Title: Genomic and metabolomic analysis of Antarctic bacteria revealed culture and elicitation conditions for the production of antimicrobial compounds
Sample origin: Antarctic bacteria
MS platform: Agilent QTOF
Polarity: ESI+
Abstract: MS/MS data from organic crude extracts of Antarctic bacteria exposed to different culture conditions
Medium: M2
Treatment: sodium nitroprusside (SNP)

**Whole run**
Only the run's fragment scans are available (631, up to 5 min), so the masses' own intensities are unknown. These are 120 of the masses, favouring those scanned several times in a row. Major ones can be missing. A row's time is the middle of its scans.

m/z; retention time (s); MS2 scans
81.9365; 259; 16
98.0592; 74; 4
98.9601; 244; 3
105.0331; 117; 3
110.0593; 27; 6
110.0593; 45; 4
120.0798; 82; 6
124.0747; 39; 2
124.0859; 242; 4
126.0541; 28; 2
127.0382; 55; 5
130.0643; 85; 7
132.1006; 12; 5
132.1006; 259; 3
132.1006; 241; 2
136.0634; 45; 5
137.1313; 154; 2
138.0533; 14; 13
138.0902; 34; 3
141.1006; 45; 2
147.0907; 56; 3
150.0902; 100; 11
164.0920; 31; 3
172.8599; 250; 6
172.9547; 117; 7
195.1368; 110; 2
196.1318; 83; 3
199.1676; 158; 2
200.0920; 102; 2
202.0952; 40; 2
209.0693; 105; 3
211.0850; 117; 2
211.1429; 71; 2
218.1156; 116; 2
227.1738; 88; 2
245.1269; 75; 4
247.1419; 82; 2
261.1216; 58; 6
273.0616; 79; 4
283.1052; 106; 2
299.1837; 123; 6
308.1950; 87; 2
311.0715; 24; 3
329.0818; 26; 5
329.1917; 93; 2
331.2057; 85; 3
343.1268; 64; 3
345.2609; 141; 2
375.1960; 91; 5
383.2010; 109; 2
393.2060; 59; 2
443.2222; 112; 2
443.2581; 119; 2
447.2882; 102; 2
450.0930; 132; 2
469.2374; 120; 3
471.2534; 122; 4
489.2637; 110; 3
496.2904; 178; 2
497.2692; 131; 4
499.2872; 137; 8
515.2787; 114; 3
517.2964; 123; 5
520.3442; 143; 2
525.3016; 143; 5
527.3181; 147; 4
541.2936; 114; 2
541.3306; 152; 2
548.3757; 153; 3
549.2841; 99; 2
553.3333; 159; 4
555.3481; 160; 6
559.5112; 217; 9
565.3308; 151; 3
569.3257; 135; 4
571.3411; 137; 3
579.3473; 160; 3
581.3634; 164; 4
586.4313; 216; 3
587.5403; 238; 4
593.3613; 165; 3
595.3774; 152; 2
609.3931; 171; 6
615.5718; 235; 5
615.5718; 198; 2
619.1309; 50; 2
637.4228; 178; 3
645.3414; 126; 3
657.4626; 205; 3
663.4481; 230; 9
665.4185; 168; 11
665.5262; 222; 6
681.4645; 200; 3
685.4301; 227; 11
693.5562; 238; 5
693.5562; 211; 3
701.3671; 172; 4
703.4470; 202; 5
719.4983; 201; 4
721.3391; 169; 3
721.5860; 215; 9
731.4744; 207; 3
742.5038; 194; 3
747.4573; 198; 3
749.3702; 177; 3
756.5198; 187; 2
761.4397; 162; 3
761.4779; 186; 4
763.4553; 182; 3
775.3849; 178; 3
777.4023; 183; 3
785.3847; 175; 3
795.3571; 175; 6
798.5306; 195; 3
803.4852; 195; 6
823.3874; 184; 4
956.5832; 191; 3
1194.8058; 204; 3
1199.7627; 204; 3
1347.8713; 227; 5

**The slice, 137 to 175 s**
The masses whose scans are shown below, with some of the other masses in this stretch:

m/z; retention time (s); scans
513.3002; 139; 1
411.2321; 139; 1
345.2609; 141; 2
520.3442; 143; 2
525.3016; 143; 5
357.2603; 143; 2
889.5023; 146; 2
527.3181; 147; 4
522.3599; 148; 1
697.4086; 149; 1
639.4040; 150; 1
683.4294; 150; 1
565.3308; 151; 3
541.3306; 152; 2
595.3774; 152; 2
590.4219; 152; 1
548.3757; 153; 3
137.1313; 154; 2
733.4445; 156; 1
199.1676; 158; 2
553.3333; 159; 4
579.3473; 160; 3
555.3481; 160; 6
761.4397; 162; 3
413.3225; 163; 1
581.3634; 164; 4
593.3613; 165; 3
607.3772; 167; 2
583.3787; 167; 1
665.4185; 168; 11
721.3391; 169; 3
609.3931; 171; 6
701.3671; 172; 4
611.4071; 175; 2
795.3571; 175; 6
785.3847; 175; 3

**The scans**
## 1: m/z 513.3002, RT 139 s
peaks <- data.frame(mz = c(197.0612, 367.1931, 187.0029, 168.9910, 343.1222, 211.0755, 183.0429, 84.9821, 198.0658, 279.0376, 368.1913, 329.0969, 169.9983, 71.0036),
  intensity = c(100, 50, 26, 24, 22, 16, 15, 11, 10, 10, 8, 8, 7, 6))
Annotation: Composition C25H46NaO9+; not identified further. This scan alone may not settle the call.

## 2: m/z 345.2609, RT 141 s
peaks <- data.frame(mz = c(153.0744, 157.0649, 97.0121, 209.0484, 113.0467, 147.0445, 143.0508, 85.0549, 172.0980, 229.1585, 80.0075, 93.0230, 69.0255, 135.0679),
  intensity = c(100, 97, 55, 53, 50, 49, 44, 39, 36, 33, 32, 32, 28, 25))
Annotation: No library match. Tentative formulas, best first: C19H37O5+, score 0.16.

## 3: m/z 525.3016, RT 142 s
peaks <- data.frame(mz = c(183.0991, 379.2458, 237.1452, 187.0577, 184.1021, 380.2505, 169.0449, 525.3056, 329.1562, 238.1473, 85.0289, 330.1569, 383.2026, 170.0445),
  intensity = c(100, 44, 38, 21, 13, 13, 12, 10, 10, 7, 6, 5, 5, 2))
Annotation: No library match. Formula: undetermined. Mass differences fit C6H10O4 to 379.2458. Small ions: 85.0289 C4H5O2+.

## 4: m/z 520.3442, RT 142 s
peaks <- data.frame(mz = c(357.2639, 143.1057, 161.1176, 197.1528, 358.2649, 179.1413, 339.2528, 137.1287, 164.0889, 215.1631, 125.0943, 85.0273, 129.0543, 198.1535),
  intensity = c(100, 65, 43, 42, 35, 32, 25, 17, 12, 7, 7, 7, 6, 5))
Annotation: Ion formula probably C24H51NNaO9+. Another ion of the same compound would help confirm this.
Peaks:
  m/z 129.0543 C6H9O3+
  m/z 143.1057 C8H15O2+
  m/z 161.1176 C8H17O3+
  m/z 197.1528 C12H21O2+
  m/z 215.1631 C12H23O3+

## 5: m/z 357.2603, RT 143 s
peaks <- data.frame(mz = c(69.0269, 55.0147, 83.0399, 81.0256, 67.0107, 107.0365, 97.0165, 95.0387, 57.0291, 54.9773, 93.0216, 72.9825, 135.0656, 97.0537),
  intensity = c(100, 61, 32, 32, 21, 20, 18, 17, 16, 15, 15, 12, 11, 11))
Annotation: Ion formula probably C20H37O5+. This scan alone may not settle the call. Much of the strong signal is not assigned to this ion.

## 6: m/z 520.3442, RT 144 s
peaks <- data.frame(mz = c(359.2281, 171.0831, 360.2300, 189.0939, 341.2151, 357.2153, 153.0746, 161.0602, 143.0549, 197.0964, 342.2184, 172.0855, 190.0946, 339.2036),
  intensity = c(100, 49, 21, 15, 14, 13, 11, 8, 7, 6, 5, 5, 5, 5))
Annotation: Composition C24H51NNaO9+; not identified further. Another ion of the same compound would help confirm this.
Peaks:
  m/z 153.0746 C5H13O5+
  m/z 161.0602 C10H9O2+
  m/z 197.0964 C14H13O+
  m/z 339.2036 C15H31O8+
  m/z 341.2151 C15H33O8+

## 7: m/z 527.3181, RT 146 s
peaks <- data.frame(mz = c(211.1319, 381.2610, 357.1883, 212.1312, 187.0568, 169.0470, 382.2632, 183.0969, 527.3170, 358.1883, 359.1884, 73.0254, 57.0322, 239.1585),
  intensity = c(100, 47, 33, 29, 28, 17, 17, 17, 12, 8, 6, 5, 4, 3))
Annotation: Likely Rha-C10-C10, CCCCCCCC(CC(=O)O)OC(=O)CC(CCCCCCC)OC1OC(C)C(O)C(O)C1O or a close isomer (C26H48O9, [M+Na]+). Class: Fatty Acyls.
Peaks:
  m/z 169.0470 C6H10NaO4+
  m/z 183.0969 C8H16NaO3+
  m/z 187.0568 C6H12NaO5+
  m/z 381.2610 C20H38NaO5+
  m/z 527.3170 C26H48NaO9+ (precursor)

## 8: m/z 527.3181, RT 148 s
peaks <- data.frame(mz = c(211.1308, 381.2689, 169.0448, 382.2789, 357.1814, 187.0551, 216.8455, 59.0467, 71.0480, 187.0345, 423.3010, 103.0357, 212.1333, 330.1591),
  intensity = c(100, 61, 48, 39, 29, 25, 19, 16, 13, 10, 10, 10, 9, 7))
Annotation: Composition C26H48NaO9+; not identified further. This scan alone may not settle the call. Much of the strong signal is not assigned to this ion.

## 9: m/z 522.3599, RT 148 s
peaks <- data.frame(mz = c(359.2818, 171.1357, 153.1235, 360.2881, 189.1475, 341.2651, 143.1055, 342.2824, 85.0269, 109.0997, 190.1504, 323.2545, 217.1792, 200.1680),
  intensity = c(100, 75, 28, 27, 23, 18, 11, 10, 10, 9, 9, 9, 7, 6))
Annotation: Comes out with scan 7, and together they fit one molecule, C26H48O9, as [M+Na]+ there and [M+NH4]+ here. So this ion is probably C26H52NO9+.
Peaks:
  m/z 85.0269 C4H5O2+
  m/z 109.0997 C8H13+
  m/z 143.1055 C8H15O2+
  m/z 171.1357 C10H19O2+
  m/z 189.1475 C10H21O3+
  m/z 217.1792 C12H25O3+
  m/z 341.2651 C20H37O4+

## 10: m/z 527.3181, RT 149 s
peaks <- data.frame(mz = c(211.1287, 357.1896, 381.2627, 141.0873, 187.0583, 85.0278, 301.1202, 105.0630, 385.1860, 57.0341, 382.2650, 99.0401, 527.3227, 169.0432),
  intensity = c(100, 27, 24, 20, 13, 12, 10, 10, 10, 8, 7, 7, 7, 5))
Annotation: Tentatively Rha-C10-C10, CCCCCCCC(CC(=O)O)OC(=O)CC(CCCCCCC)OC1OC(C)C(O)C(O)C1O or a related isomer (C26H48O9, [M+Na]+).
Peaks:
  m/z 57.0341 C3H5O+
  m/z 85.0278 C4H5O2+
  m/z 99.0401 C3H8NaO2+
  m/z 141.0873 C6H14NaO2+
  m/z 211.1287 C10H20NaO3+
  m/z 385.1860 C17H30NaO8+
  m/z 527.3227 C26H48NaO9+ (precursor)

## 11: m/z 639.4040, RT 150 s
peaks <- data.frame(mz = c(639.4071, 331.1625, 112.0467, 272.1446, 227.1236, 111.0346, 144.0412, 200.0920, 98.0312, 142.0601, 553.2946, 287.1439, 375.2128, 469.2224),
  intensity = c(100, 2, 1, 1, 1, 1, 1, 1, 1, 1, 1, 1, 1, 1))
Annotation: Composition C33H60NaO10+; not identified further. Another ion of the same compound would help confirm this.

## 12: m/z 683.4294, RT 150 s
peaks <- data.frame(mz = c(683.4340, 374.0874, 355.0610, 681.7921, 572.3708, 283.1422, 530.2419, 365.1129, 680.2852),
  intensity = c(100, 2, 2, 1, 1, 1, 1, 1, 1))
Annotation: Ion formula probably C35H64NaO11+. Another ion of the same compound would help confirm this.

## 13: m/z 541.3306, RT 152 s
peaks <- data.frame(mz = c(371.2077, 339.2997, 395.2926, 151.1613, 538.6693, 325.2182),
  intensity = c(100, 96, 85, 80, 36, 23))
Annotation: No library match. Tentative formulas, best first: C27H50NaO9+, score 0.11.

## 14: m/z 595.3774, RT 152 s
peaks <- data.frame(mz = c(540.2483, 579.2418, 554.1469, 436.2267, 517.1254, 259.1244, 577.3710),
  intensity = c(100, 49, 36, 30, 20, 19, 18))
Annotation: Ion formula probably C31H56NaO9+. Another ion of the same compound would help confirm this.

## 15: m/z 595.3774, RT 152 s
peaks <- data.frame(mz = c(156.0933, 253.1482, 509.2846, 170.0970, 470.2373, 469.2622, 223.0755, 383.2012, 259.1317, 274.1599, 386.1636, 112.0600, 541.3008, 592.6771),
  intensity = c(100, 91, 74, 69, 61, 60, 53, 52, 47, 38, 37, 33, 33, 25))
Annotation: Ion formula probably C31H56NaO9+. Another ion of the same compound would help confirm this.

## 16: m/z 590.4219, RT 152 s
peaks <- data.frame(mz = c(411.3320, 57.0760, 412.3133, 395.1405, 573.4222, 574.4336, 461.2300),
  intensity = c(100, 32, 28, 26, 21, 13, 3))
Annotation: Ion formula probably C31H60NO9+. This scan alone may not settle the call.

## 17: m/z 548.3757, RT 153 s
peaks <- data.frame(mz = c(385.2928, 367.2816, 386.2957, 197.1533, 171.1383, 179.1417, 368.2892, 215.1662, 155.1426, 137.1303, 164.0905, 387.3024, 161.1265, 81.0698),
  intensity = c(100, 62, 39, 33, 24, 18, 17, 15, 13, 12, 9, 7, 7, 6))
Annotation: Ion formula probably C28H54NO9+.
Structure candidates for C28H50O9 [M+NH4]+, most likely first:
  CCCCCCC=CCC(CC(=O)OC(CCCCCCC)CC(=O)O)OC1OC(C)C(O)C(O)C1O: 0.19
  CCCCC=CCCCC(CC(=O)OC(CCCCCCC)CC(=O)O)OC1OC(C)C(O)C(O)C1O: 0.13
  none of these: 0.68
Peaks:
  m/z 81.0698 C6H9+
  m/z 155.1426 C10H19O+
  m/z 164.0905 C6H14NO4+
  m/z 171.1383 C10H19O2+
  m/z 179.1417 C12H19O+
  m/z 197.1533 C12H21O2+
  m/z 367.2816 C22H39O4+
  m/z 385.2928 C22H41O5+

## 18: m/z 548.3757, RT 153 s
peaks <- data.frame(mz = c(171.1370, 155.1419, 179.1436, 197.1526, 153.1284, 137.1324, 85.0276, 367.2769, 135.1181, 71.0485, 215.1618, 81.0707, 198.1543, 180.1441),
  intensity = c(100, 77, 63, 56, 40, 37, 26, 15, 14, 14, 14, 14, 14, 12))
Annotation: C28H54NO9+; most likely C28H50O9 as [M+NH4]+. No structure assigned. Class: Fatty Acyls. This scan alone may not settle the call.
Peaks:
  m/z 71.0485 C4H7O+
  m/z 81.0707 C6H9+
  m/z 85.0276 C4H5O2+
  m/z 137.1324 C10H17+
  m/z 153.1284 C10H17O+
  m/z 155.1419 C10H19O+
  m/z 171.1370 C10H19O2+
  m/z 179.1436 C12H19O+
  m/z 197.1526 C12H21O2+
  m/z 215.1618 C12H23O3+

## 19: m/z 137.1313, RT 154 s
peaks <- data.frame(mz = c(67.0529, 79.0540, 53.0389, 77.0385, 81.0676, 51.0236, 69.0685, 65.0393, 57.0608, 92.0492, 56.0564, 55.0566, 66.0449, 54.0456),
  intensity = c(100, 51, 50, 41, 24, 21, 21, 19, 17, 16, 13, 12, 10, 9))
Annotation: Composition C10H17+; not identified further.
Peaks:
  m/z 51.0236 C4H3+ loss of C6H14
  m/z 53.0389 C4H5+ loss of C6H12
  m/z 65.0393 C5H5+ loss of C5H12
  m/z 67.0529 C5H7+ loss of C5H10
  m/z 69.0685 C5H9+ loss of C5H8
  m/z 79.0540 C6H7+ loss of C4H10

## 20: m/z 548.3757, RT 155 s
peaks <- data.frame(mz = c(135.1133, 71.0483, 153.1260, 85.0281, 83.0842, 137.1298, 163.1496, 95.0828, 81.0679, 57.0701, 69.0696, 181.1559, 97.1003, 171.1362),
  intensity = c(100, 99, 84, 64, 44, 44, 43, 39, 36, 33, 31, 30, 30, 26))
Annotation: C28H54NO9+; most likely C28H50O9 as [M+NH4]+. No structure assigned. Class: Fatty Acyls.
Peaks:
  m/z 57.0701 C4H9+
  m/z 69.0696 C5H9+
  m/z 71.0483 C4H7O+
  m/z 83.0842 C6H11+
  m/z 85.0281 C4H5O2+
  m/z 97.1003 C7H13+
  m/z 153.1260 C10H17O+
  m/z 171.1362 C10H19O2+

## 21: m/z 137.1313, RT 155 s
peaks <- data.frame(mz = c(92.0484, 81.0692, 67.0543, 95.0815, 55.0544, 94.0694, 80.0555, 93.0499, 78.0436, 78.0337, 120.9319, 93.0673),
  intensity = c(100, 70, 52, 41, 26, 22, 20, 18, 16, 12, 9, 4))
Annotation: Ion formula probably C10H17+. Much of the strong signal is not assigned to this ion.

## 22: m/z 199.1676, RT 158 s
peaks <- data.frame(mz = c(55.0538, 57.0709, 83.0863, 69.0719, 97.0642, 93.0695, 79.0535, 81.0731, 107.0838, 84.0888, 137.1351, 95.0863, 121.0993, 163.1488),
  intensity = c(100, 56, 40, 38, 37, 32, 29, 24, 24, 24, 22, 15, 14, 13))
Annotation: Composition C12H23O2+; not identified further.
Peaks:
  m/z 55.0538 C4H7+
  m/z 57.0709 C4H9+
  m/z 79.0535 C6H7+
  m/z 83.0863 C6H11+
  m/z 93.0695 C7H9+
  m/z 95.0863 C7H11+
  m/z 97.0642 C6H9O+
  m/z 107.0838 C8H11+
  m/z 121.0993 C9H13+
  m/z 163.1488 C12H19+ loss of 2 H2O

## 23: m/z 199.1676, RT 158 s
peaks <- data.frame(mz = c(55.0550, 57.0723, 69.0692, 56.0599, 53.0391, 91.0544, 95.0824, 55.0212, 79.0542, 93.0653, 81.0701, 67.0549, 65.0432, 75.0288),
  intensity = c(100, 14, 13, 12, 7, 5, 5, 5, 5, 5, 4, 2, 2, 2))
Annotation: C12H23O2+; most likely C12H22O2 as [M+H]+. No structure assigned.
Structure candidates for C12H22O2 [M+H]+, most likely first:
  Citronellyl acetate, CC(=O)OCCC(C)CCC=C(C)C: 0.17
  7Z-Decenyl acetate, CCC=CCCCCCCOC(C)=O: 0.08
  none of these: 0.75
Peaks:
  m/z 53.0391 C4H5+
  m/z 55.0550 C4H7+
  m/z 69.0692 C5H9+
  m/z 79.0542 C6H7+
  m/z 81.0701 C6H9+
  m/z 91.0544 C7H7+

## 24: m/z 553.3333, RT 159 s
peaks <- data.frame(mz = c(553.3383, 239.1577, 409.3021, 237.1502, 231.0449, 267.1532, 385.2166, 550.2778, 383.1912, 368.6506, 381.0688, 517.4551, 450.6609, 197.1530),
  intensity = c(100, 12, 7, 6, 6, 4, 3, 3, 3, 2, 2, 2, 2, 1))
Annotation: Composition C28H50NaO9+; not identified further. This scan alone may not settle the call.

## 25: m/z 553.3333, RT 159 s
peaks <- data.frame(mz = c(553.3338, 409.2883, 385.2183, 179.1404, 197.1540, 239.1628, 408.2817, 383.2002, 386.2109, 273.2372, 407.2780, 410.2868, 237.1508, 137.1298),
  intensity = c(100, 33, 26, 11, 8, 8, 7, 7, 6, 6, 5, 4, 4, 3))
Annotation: C28H50NaO9+; most likely C28H50O9 as [M+Na]+. No structure assigned. Class: Fatty Acyls. This scan alone may not settle the call.
Peaks:
  m/z 179.1404 C10H20NaO+
  m/z 197.1540 C12H21O2+
  m/z 383.2002 C18H32NaO7+
  m/z 409.2883 C22H42NaO5+
  m/z 553.3338 C28H50NaO9+ (precursor)

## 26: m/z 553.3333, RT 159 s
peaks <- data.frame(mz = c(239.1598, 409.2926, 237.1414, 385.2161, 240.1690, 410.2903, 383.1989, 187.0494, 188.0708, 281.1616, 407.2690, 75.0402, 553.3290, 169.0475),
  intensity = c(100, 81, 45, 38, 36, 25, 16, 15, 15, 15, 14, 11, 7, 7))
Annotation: C28H50NaO9+; most likely C28H50O9 as [M+Na]+. No structure assigned. Class: Fatty Acyls. This scan alone may not settle the call.
Peaks:
  m/z 239.1598 C12H24NaO3+
  m/z 383.1989 C18H32NaO7+
  m/z 385.2161 C18H34NaO7+
  m/z 553.3290 C28H50NaO9+ (precursor)

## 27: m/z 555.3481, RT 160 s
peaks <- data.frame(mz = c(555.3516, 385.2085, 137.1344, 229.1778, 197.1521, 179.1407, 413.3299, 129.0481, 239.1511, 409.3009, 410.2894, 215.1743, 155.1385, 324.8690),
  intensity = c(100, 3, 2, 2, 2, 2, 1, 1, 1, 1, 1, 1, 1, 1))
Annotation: Composition C28H52NaO9+; not identified further. This scan alone may not settle the call.

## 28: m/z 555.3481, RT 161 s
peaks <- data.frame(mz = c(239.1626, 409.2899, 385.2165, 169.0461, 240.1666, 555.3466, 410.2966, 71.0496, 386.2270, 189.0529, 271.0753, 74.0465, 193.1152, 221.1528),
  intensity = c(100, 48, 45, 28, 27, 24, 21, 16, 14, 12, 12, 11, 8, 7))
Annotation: Tentatively CCCCCCCCCC(CC(=O)OC(CCCCCCC)CC(=O)O)OC1OC(C)C(O)C(O)C1O or a related isomer (C28H52O9, [M+Na]+). Class: Fatty Acyls. This scan alone may not settle the call.
Structure candidates for C28H52O9 [M+Na]+, most likely first:
  CCCCCCCCCC(CC(=O)OC(CCCCCCC)CC(=O)O)OC1OC(C)C(O)C(O)C1O: 0.31
  CCCCCCCCCC(CC(=O)O)OC(=O)CC(CCCCCCC)OC1OC(C)C(O)C(O)C1O: 0.08
  none of these: 0.61
Peaks:
  m/z 71.0496 C4H7O+
  m/z 169.0461 C6H10NaO4+
  m/z 221.1528 C14H21O2+
  m/z 385.2165 C18H34NaO7+
  m/z 409.2899 C22H42NaO5+
  m/z 555.3466 C28H52NaO9+ (precursor)

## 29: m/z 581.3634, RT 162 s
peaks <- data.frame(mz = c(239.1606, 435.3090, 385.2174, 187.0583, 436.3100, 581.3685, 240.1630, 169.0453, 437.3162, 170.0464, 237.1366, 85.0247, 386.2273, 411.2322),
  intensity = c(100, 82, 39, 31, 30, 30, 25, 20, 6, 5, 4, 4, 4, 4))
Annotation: C30H54NaO9+; most likely C30H54O9 as [M+Na]+. No structure assigned. This scan alone may not settle the call.
Structure candidates for C30H54O9 [M+Na]+, most likely first:
  CCCCCCCC=CC(CC(=O)O)OC(=O)CC(CCCCCCCCC)OC1OC(C)C(O)C(O)C1O (in silico): 0.12
  CCCCCCC=CCCCC(CC(=O)OC(CCCCCCC)CC(=O)O)OC1OC(C)C(O)C(O)C1O: 0.05
  none of these: 0.83
Peaks:
  m/z 85.0247 C2H6NaO2+
  m/z 169.0453 C6H10NaO4+
  m/z 239.1606 C12H24NaO3+
  m/z 581.3685 C30H54NaO9+ (precursor)

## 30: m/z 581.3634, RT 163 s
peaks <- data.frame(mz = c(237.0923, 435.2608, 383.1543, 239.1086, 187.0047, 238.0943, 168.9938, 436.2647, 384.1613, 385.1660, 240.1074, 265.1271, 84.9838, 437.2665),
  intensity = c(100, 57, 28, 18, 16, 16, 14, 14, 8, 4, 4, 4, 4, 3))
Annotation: C30H54NaO9+; most likely C30H54O9 as [M+Na]+. No structure assigned. Class: Fatty Acyls. This scan alone may not settle the call.
Structure candidates for C30H54O9 [M+Na]+, most likely first:
  CCCCCCCC=CC(CC(=O)O)OC(=O)CC(CCCCCCCCC)OC1OC(C)C(O)C(O)C1O (in silico): 0.12
  CCCCCCC=CCCCC(CC(=O)OC(CCCCCCC)CC(=O)O)OC1OC(C)C(O)C(O)C1O: 0.05
  none of these: 0.83
Peaks:
  m/z 237.0923 C16H13O2+
  m/z 435.2608 C21H39O9+

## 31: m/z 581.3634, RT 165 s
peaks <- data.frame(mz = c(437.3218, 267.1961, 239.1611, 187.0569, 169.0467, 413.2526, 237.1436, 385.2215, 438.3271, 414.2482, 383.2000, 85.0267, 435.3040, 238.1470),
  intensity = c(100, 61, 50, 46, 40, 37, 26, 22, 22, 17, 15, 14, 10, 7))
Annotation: C30H54NaO9+; most likely C30H54O9 as [M+Na]+. No structure assigned. Class: Fatty Acyls. This scan alone may not settle the call.
Structure candidates for C30H54O9 [M+Na]+, most likely first:
  CCCCCCCC=CC(CC(=O)O)OC(=O)CC(CCCCCCCCC)OC1OC(C)C(O)C(O)C1O (in silico): 0.12
  CCCCCCC=CCCCC(CC(=O)OC(CCCCCCC)CC(=O)O)OC1OC(C)C(O)C(O)C1O: 0.05
  none of these: 0.83
Peaks:
  m/z 169.0467 C6H10NaO4+
  m/z 187.0569 C6H12NaO5+
  m/z 237.1436 C12H22NaO3+
  m/z 267.1961 C16H27O3+
  m/z 383.2000 C18H32NaO7+
  m/z 435.3040 C24H44NaO5+

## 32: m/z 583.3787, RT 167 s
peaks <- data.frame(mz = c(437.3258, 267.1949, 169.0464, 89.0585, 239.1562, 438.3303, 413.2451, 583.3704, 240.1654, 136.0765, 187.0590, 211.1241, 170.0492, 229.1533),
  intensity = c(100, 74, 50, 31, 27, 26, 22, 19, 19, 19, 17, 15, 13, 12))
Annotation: C30H56NaO9+; most likely C30H56O9 as [M+Na]+. No structure assigned. Class: Fatty Acyls.
Structure candidates for C30H56O9 [M+Na]+, most likely first:
  CCCCCCCCCCCC(CC(=O)OC(CCCCCCC)CC(=O)O)OC1OC(C)C(O)C(O)C1O: 0.14
  CCCCCCCCCC(CC(=O)O)OC(=O)CC(CCCCCCCCC)OC1OC(C)C(O)C(O)C1O: 0.13
  CCCCCCCCCCCC(CC(=O)O)OC(=O)CC(CCCCCCC)OC1OC(C)C(O)C(O)C1O (in silico): 0.03
  none of these: 0.70
Peaks:
  m/z 89.0585 C4H9O2+
  m/z 169.0464 C6H10NaO4+
  m/z 187.0590 C8H11O5+
  m/z 229.1533 C14H22NaO+

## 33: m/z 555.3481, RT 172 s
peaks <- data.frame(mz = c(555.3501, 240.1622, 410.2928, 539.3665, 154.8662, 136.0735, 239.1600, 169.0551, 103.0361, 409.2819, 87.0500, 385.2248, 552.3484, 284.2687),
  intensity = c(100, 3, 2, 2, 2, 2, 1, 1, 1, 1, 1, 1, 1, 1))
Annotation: Composition C28H52NaO9+; not identified further. This scan alone may not settle the call.

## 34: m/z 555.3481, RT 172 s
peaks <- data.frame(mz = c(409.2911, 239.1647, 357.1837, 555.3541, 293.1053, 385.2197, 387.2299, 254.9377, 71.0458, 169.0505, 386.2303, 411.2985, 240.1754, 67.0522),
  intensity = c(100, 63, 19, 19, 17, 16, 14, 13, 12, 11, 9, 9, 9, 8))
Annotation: Tentatively CCCCCCCCCC(CC(=O)OC(CCCCCCC)CC(=O)O)OC1OC(C)C(O)C(O)C1O or a related isomer (C28H52O9, [M+Na]+). Class: Fatty Acyls. This scan alone may not settle the call.
Structure candidates for C28H52O9 [M+Na]+, most likely first:
  CCCCCCCCCC(CC(=O)OC(CCCCCCC)CC(=O)O)OC1OC(C)C(O)C(O)C1O: 0.31
  CCCCCCCCCC(CC(=O)O)OC(=O)CC(CCCCCCC)OC1OC(C)C(O)C(O)C1O: 0.08
  none of these: 0.61
Peaks:
  m/z 169.0505 C8H9O4+
  m/z 239.1647 C14H23O3+
  m/z 357.1837 C16H30NaO7+
  m/z 409.2911 C22H42NaO5+
  m/z 555.3541 C28H52NaO9+ (precursor)

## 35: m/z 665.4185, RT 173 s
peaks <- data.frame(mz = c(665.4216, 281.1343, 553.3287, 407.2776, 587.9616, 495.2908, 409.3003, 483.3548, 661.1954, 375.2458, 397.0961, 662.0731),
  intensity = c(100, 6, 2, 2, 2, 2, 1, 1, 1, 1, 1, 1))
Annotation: Tentatively Ferensimycin B, CCC(C(=O)C(C)C(O)C(C)C1OC(O)(C(C)C(=O)O)C(C)CC1C)C1OC(C)(C2(O)OC(CC)(C(O)CC)CC2C)CC1C (C35H62O10, [M+Na]+).
Peaks:
  m/z 375.2458 C21H36NaO4+
  m/z 553.3287 C28H50NaO9+
  m/z 665.4216 C35H62NaO10+ (precursor)

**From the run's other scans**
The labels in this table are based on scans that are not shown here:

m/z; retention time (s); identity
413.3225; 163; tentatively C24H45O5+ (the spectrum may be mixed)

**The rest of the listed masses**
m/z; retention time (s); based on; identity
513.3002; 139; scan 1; probably C25H46NaO9+
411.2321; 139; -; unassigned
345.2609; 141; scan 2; unassigned
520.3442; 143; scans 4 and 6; tentatively C24H51NNaO9+
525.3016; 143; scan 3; unassigned
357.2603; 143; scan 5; tentatively C20H37O5+ (the spectrum may be mixed)
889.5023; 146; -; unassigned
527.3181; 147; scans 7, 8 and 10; likely Rha-C10-C10 or an isomer, C26H48O9 [M+Na]+
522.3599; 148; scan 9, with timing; probably [M+NH4]+ of the molecule that gives 527.3181 (likely Rha-C10-C10 or an isomer)
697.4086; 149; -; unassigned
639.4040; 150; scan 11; probably C33H60NaO10+
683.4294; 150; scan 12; tentatively C35H64NaO11+
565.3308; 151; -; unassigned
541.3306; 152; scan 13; unassigned
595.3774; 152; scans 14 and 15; tentatively C31H56NaO9+
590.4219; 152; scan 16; tentatively C31H60NO9+
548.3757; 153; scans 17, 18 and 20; probably C28H50O9 [M+NH4]+
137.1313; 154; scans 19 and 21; C10H17+
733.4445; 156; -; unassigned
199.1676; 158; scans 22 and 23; probably C12H22O2 [M+H]+
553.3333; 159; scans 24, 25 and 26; probably C28H50O9 [M+Na]+
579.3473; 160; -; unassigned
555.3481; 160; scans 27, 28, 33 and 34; tentatively CCCCCCCCCC(CC(=O)OC(CCCCCCC)CC(=O)O)OC1OC(C)C(O)C(O)C1O or an isomer, C28H52O9 [M+Na]+
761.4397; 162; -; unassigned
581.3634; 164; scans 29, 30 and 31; probably C30H54O9 [M+Na]+
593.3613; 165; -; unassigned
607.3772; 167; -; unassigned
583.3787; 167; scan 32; probably C30H56O9 [M+Na]+
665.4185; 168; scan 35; tentatively Ferensimycin B, C35H62O10 [M+Na]+
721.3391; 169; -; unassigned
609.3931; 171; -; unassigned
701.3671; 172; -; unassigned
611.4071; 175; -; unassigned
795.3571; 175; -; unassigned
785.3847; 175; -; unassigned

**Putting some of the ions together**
- At 147 s, 2 masses probably come from one molecule, likely Rha-C10-C10 or an isomer (C26H48O9): 527.3181 [M+Na]+ and 522.3599 [M+NH4]+.